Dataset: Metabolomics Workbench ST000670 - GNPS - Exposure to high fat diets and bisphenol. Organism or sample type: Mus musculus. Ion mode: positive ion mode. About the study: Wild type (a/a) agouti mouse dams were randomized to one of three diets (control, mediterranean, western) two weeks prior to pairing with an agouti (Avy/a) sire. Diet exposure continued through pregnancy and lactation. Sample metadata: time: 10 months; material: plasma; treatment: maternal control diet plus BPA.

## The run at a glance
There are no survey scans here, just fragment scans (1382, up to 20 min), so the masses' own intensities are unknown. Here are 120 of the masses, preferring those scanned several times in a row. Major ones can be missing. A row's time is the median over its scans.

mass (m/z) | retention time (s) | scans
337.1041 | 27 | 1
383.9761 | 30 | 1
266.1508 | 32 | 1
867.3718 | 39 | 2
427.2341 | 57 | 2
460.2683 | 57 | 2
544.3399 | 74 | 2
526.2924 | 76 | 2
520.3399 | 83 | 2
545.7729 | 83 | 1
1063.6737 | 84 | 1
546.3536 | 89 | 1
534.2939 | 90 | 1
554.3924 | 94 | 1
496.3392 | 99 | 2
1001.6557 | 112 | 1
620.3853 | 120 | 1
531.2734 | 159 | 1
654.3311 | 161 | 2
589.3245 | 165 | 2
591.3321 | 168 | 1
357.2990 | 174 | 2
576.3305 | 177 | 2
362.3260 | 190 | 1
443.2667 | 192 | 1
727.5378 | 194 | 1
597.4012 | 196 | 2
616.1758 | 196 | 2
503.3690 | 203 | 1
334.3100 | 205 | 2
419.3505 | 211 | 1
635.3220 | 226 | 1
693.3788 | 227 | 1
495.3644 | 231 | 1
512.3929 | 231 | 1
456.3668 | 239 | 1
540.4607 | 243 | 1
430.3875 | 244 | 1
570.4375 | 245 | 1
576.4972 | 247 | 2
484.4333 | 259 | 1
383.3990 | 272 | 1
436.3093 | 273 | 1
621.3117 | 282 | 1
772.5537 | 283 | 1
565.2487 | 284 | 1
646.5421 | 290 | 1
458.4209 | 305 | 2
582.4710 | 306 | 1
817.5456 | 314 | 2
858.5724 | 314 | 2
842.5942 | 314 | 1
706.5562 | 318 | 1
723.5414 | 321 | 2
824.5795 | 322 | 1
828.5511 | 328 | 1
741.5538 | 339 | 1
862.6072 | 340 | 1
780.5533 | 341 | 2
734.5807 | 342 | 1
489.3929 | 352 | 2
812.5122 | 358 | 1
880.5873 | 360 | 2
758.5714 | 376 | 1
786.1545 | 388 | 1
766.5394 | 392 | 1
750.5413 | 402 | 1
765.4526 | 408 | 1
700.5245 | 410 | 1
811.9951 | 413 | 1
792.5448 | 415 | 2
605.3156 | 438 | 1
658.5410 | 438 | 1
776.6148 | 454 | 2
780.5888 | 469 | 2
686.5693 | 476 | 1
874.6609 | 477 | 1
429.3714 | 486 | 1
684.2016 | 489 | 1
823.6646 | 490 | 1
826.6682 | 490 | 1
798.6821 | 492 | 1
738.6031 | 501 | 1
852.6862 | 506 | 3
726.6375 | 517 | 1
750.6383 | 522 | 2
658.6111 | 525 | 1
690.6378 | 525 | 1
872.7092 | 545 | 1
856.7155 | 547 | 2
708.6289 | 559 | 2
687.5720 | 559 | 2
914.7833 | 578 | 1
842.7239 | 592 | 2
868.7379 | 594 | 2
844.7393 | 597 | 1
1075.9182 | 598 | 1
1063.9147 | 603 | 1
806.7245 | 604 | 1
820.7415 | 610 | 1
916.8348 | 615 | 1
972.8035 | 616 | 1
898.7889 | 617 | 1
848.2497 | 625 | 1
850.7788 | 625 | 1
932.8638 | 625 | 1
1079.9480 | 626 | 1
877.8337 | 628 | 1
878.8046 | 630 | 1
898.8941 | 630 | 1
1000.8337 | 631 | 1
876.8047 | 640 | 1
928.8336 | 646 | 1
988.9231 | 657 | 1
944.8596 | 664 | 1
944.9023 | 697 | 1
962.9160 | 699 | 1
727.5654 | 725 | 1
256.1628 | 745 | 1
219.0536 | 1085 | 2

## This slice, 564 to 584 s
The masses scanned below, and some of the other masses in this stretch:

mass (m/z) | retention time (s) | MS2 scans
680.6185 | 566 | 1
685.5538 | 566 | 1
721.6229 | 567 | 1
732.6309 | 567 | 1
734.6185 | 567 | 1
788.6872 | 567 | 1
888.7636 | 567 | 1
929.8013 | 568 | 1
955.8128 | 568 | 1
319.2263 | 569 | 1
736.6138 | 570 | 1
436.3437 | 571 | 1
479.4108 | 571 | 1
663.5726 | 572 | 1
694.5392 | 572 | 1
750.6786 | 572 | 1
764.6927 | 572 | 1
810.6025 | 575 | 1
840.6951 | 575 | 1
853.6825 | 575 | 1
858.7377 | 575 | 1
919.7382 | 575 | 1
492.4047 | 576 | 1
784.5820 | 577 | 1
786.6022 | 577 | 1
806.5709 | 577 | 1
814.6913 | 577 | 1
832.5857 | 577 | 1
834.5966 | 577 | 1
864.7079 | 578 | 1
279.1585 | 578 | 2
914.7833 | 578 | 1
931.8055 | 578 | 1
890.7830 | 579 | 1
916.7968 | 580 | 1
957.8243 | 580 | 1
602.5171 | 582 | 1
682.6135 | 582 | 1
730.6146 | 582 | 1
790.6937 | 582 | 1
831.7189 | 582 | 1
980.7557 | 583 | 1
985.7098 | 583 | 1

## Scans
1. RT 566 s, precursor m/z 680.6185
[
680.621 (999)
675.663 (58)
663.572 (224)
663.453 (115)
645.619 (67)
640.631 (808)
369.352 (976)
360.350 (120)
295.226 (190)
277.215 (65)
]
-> Likely formula C42H78O5 ([M+NH4]+, ion C42H82NO5+). A better scan would help confirm this. Estimated probability 0.74.
Peak formulas, by exact mass: 277.215 = C18H29O2+ | 295.226 = C18H31O3+ | 360.350 = C21H46NO3+ | 369.352 = C27H45+ | 680.621 = precursor

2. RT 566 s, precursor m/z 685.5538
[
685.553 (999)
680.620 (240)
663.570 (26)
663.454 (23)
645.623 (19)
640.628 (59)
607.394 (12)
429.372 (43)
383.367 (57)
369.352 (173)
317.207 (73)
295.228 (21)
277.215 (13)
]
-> Tentative composition C45H74NaO3+. Estimated probability 0.89. Class: Steroids and steroid derivatives. Another ion of the same compound would help confirm this.
Peak formulas, by exact mass: 295.228 = C18H31O3+ | 317.207 = C18H30NaO3+ | 685.553 = precursor

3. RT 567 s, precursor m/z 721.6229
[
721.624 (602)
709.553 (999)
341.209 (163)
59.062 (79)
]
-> Tentative composition C47H81N2O3+. Another ion of the same compound would help confirm this. Much of the strong signal is not assigned to this ion.

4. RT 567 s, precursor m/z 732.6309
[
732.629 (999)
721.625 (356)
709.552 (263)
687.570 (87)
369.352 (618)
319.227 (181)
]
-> A weak lead: CE 22:5;O, C49H78O3, [M+NH4]+. Estimated probability 0.55.
Peak formulas, by exact mass: 319.227 = C20H31O3+ | 369.352 = C27H45+ | 687.570 = C47H75O3+ | 732.629 = precursor

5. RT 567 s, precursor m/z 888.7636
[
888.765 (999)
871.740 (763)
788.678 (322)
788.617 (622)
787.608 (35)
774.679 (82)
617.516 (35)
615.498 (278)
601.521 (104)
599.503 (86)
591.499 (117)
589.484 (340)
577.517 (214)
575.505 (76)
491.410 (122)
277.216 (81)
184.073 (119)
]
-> Tentative composition C55H102NO7+. A better scan would help confirm this. Estimated probability 0.87.
Peak formulas, by exact mass: 277.216 = C18H29O2+ | 491.410 = C31H55O4+ | 575.505 = C37H67O4+ | 577.517 = C37H69O4+ | 589.484 = C37H65O5+ | 591.499 = C37H67O5+ | 599.503 = C39H67O4+ | 601.521 = C39H69O4+ | 615.498 = C39H67O5+ | 617.516 = C39H69O5+ | 774.679 = C52H88NO3+ | 788.678 = C49H90NO6+ | 871.740 = C55H99O7+ | 888.765 = precursor

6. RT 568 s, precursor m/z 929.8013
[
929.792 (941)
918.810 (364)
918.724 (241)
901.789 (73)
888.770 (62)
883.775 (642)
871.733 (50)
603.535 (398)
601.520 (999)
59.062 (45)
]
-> Tentative composition C62H105O5+.
Peak formulas, by exact mass: 601.520 = C39H69O4+ | 603.535 = C39H71O4+ | 929.792 = precursor

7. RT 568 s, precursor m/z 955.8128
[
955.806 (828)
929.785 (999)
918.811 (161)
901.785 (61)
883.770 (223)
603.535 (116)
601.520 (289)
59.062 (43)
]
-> Tentative composition C64H107O5+.
Peak formulas, by exact mass: 601.520 = C39H69O4+ | 603.535 = C39H71O4+ | 883.770 = C64H99O+ | 901.785 = C64H101O2+ | 929.785 = C62H105O5+ | 955.806 = precursor

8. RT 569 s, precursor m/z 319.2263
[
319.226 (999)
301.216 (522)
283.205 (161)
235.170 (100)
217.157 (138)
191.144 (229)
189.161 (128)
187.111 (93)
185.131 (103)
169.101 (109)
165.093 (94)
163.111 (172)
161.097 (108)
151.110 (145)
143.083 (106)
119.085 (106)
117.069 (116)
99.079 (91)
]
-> Ion formula C20H31O3+; adduct and structure open. Estimated probability 1.00.
Peak formulas, by exact mass: 99.079 = C6H11O+ | 117.069 = C9H9+ | 119.085 = C9H11+ | 151.110 = C10H15O+ | 161.097 = C11H13O+ | 163.111 = C11H15O+ | 169.101 = C13H13+ | 185.131 = C14H17+ | 187.111 = C13H15O+ | 191.144 = C13H19O+ | 217.157 = C15H21O+ | 235.170 = C15H23O2+ | 283.205 = C20H27O+ | 301.216 = C20H29O2+ | 319.226 = precursor

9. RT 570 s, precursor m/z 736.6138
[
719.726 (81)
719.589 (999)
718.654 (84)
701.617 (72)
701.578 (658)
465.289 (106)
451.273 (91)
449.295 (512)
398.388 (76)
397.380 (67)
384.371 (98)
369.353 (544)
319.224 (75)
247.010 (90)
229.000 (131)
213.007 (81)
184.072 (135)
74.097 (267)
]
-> Losses from the precursor: NH3 to 719.589, H2O + NH3 to 701.578. Low-mass fragments fit 74.097 C4H12N+.

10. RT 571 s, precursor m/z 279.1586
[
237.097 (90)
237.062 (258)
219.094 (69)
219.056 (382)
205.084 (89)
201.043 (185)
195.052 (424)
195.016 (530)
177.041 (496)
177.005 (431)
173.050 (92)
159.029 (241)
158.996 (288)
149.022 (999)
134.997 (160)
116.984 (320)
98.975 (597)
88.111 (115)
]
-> Likely formula C16H22O4 ([M+H]+, ion C16H23O4+). Much of the strong signal is not assigned to this ion.

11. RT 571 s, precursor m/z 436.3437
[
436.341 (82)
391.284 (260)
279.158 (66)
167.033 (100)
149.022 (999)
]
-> Likely formula C26H42O4 ([M+NH4]+, ion C26H46NO4+). Estimated probability 0.88. Class: Benzene and substituted derivatives. A better scan would help confirm this.
Peak formulas, by exact mass: 149.022 = C8H5O3+ | 167.033 = C8H7O4+ | 279.158 = C16H23O4+ | 391.284 = C24H39O4+ | 436.341 = precursor

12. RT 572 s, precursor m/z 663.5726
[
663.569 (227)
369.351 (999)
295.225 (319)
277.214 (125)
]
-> Likely formula C45H74O3 ([M+H]+, ion C45H75O3+). Estimated probability 1.00. Class: Steroids and steroid derivatives.
Candidates for C45H74O3 [M+H]+, with the chance of each: CCCCCc1oc(CCCCCCC(=O)OC2CCC3(C)C(=CCC4C3CCC3(C)C(C(C)CCCC(C)C)CCC43)C2)c(C)c1C (0.14) | not listed (0.86)
Peak formulas, by exact mass: 277.214 = C18H29O2+ | 295.225 = C18H31O3+ | 369.351 = C27H45+ | 663.569 = precursor

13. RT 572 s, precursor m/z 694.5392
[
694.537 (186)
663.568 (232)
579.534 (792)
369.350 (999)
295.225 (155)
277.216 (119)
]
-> Likely formula C37H73O8P ([M+NH4]+, ion C37H77NO8P+). Estimated probability 0.85. Class: Glycerophospholipids. A better scan would help confirm this.
Peak formulas, by exact mass: 277.216 = C18H29O2+ | 295.225 = C18H31O3+ | 369.350 = C27H45+ | 694.537 = precursor

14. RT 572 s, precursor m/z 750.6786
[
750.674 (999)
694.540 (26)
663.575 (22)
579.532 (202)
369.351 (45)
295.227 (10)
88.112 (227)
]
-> Low-mass fragments fit 88.112 C5H14N+. Ranked ion formulas (unconfirmed): C50H88NO3+ 0.48.

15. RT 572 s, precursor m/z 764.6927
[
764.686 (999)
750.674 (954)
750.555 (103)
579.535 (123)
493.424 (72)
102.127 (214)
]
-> Tentative composition C51H90NO3+. This spectrum alone may not be enough to confirm it. Estimated probability 0.57.
Peak formulas, by exact mass: 750.674 = C50H88NO3+ | 764.686 = precursor

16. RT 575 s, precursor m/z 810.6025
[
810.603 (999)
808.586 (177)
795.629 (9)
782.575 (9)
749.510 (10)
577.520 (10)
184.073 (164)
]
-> Fragments are those of a phosphatidylcholine. Mass fits PC 38:4, C46H84NO8P, as [M+H]+.
Peak formulas, by exact mass: 184.073 = C5H15NO4P+ | 577.520 = C37H69O4+ | 782.575 = C44H81NO8P+ | 810.603 = precursor

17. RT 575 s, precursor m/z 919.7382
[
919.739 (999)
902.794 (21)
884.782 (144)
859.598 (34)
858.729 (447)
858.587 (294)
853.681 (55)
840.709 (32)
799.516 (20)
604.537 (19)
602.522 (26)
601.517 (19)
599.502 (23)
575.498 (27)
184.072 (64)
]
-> Tentative composition C57H100NaO7+.
Peak formulas, by exact mass: 853.681 = C52H94NaO7+ | 919.739 = precursor

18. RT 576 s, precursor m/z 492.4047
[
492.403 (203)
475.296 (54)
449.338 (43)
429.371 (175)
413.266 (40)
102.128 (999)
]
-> Tentative composition C30H54NO4+. A better scan would help confirm this. Estimated probability 0.79.
Peak formulas, by exact mass: 429.371 = C29H49O2+ | 492.403 = precursor

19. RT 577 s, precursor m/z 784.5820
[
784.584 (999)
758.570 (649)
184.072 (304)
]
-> Likely formula C44H82NO8P ([M+H]+, ion C44H83NO8P+). Estimated probability 0.94. Class: Glycerophospholipids.
Peak formulas, by exact mass: 184.072 = C5H15NO4P+ | 758.570 = C42H81NO8P+ | 784.584 = precursor

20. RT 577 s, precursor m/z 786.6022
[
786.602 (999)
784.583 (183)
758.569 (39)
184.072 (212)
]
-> Tentative composition C44H85NO8P+. Estimated probability 0.81. Class: Glycerophospholipids.
Peak formulas, by exact mass: 184.072 = C5H15NO4P+ | 758.569 = C42H81NO8P+ | 786.602 = precursor

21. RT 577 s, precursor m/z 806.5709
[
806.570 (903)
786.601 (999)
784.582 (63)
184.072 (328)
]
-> Ion formula C44H82NNaO8P+; adduct and structure open. Another ion of the same compound would help confirm this.

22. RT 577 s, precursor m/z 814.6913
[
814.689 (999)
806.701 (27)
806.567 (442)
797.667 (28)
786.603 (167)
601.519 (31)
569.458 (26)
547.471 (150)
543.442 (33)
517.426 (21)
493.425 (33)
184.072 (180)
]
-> [M+NH4]+ of TG 48:5, C51H88O6 (rule-based lipid annotation).
Peak formulas, by exact mass: 493.425 = C31H57O4+ | 517.426 = C33H57O4+ | 543.442 = C35H59O4+ | 547.471 = C35H63O4+ | 569.458 = C37H61O4+ | 601.519 = C39H69O4+ | 797.667 = C51H89O6+ | 814.689 = precursor

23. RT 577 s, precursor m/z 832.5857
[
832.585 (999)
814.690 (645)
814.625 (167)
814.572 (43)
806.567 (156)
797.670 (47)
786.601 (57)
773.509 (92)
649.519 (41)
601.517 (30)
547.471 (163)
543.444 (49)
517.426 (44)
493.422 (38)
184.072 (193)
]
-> Comes out with scan 16, and together they fit one molecule, C46H84NO8P, as [M+H]+ there and [M+Na]+ here. The ion is then C46H84NNaO8P+.

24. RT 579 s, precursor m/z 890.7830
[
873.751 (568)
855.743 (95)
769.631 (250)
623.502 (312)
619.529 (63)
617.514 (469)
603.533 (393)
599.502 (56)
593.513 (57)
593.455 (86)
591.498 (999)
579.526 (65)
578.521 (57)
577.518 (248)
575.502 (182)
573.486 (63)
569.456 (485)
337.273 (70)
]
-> Likely formula C55H100O7 ([M+NH4]+, ion C55H104NO7+). Estimated probability 0.96. Class: Glycerolipids.
Peak formulas, by exact mass: 337.273 = C21H37O3+ | 573.486 = C37H65O4+ | 575.502 = C37H67O4+ | 577.518 = C37H69O4+ | 591.498 = C37H67O5+ | 593.513 = C37H69O5+ | 603.533 = C39H71O4+ | 617.514 = C39H69O5+ | 619.529 = C39H71O5+ | 855.743 = C55H99O6+ | 873.751 = C55H101O7+

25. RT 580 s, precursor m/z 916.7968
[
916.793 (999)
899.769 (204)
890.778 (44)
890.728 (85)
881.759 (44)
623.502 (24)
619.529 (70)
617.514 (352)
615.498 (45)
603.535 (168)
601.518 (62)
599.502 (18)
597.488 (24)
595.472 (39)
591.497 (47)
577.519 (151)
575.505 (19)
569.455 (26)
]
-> Likely formula C57H102O7 ([M+NH4]+, ion C57H106NO7+). Estimated probability 0.96. Class: Glycerolipids.
Peak formulas, by exact mass: 575.505 = C37H67O4+ | 577.519 = C37H69O4+ | 591.497 = C37H67O5+ | 599.502 = C39H67O4+ | 601.518 = C39H69O4+ | 603.535 = C39H71O4+ | 615.498 = C39H67O5+ | 617.514 = C39H69O5+ | 619.529 = C39H71O5+ | 881.759 = C57H101O6+ | 890.778 = C55H104NO7+ | 899.769 = C57H103O7+ | 916.793 = precursor

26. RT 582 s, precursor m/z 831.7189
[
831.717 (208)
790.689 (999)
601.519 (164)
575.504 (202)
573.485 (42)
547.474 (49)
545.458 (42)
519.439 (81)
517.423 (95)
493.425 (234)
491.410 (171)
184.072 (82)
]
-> Ion formula C51H95N2O6+; adduct and structure open. Another ion of the same compound would help confirm this. Estimated probability 0.92.
Peak formulas, by exact mass: 491.410 = C31H55O4+ | 493.425 = C31H57O4+ | 545.458 = C35H61O4+ | 547.474 = C35H63O4+ | 575.504 = C37H67O4+ | 790.689 = C49H92NO6+ | 831.717 = precursor

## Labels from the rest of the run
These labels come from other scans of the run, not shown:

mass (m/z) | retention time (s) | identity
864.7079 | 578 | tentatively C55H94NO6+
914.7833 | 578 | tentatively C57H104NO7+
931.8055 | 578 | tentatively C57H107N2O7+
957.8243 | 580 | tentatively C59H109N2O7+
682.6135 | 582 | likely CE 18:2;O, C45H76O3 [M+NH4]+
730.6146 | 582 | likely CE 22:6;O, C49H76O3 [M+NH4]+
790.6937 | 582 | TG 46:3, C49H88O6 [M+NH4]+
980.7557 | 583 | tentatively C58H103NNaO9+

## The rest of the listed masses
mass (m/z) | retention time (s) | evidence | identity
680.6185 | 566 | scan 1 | probably C42H78O5 [M+NH4]+
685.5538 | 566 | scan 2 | tentatively C45H74NaO3+
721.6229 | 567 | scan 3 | tentatively C47H81N2O3+ (the spectrum may be mixed)
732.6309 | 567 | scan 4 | tentatively CE 22:5;O, C49H78O3 [M+NH4]+
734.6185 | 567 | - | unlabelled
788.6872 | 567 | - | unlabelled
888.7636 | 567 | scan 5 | tentatively C55H102NO7+
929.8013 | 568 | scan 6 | tentatively C62H105O5+
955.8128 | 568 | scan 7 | tentatively C64H107O5+
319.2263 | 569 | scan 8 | C20H31O3+
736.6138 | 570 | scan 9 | unlabelled
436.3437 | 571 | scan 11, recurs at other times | probably C26H42O4 [M+NH4]+ (perhaps background, or a peak's tail)
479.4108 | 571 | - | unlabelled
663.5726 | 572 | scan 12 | probably C45H74O3 [M+H]+
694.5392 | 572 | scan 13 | probably C37H73O8P [M+NH4]+
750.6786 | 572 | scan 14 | unlabelled
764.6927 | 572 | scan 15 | tentatively C51H90NO3+
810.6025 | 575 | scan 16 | PC 38:4, C46H84NO8P [M+H]+
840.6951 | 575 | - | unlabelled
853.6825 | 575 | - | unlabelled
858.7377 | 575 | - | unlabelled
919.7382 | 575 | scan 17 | tentatively C57H100NaO7+
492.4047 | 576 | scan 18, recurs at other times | tentatively C30H54NO4+ (perhaps background, or a peak's tail)
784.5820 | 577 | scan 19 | probably C44H82NO8P [M+H]+
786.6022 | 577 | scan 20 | tentatively C44H85NO8P+
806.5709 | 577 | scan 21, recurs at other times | probably C44H82NNaO8P+ (perhaps background, or a peak's tail)
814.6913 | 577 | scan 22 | TG 48:5, C51H88O6 [M+NH4]+
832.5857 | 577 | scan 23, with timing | probably [M+Na]+ of the molecule that gives 810.6025 (PC 38:4)
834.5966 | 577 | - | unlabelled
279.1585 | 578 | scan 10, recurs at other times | probably C16H22O4 [M+H]+ (the spectrum may be mixed) (perhaps background, or a peak's tail)
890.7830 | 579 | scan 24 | probably C55H100O7 [M+NH4]+
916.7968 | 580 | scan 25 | probably C57H102O7 [M+NH4]+
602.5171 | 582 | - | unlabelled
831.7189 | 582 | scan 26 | probably C51H95N2O6+
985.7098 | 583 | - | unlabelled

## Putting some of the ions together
- At 575 s, 2 masses probably come from one molecule, PC 38:4 (C46H84NO8P): 810.6025 [M+H]+ and 832.5857 [M+Na]+.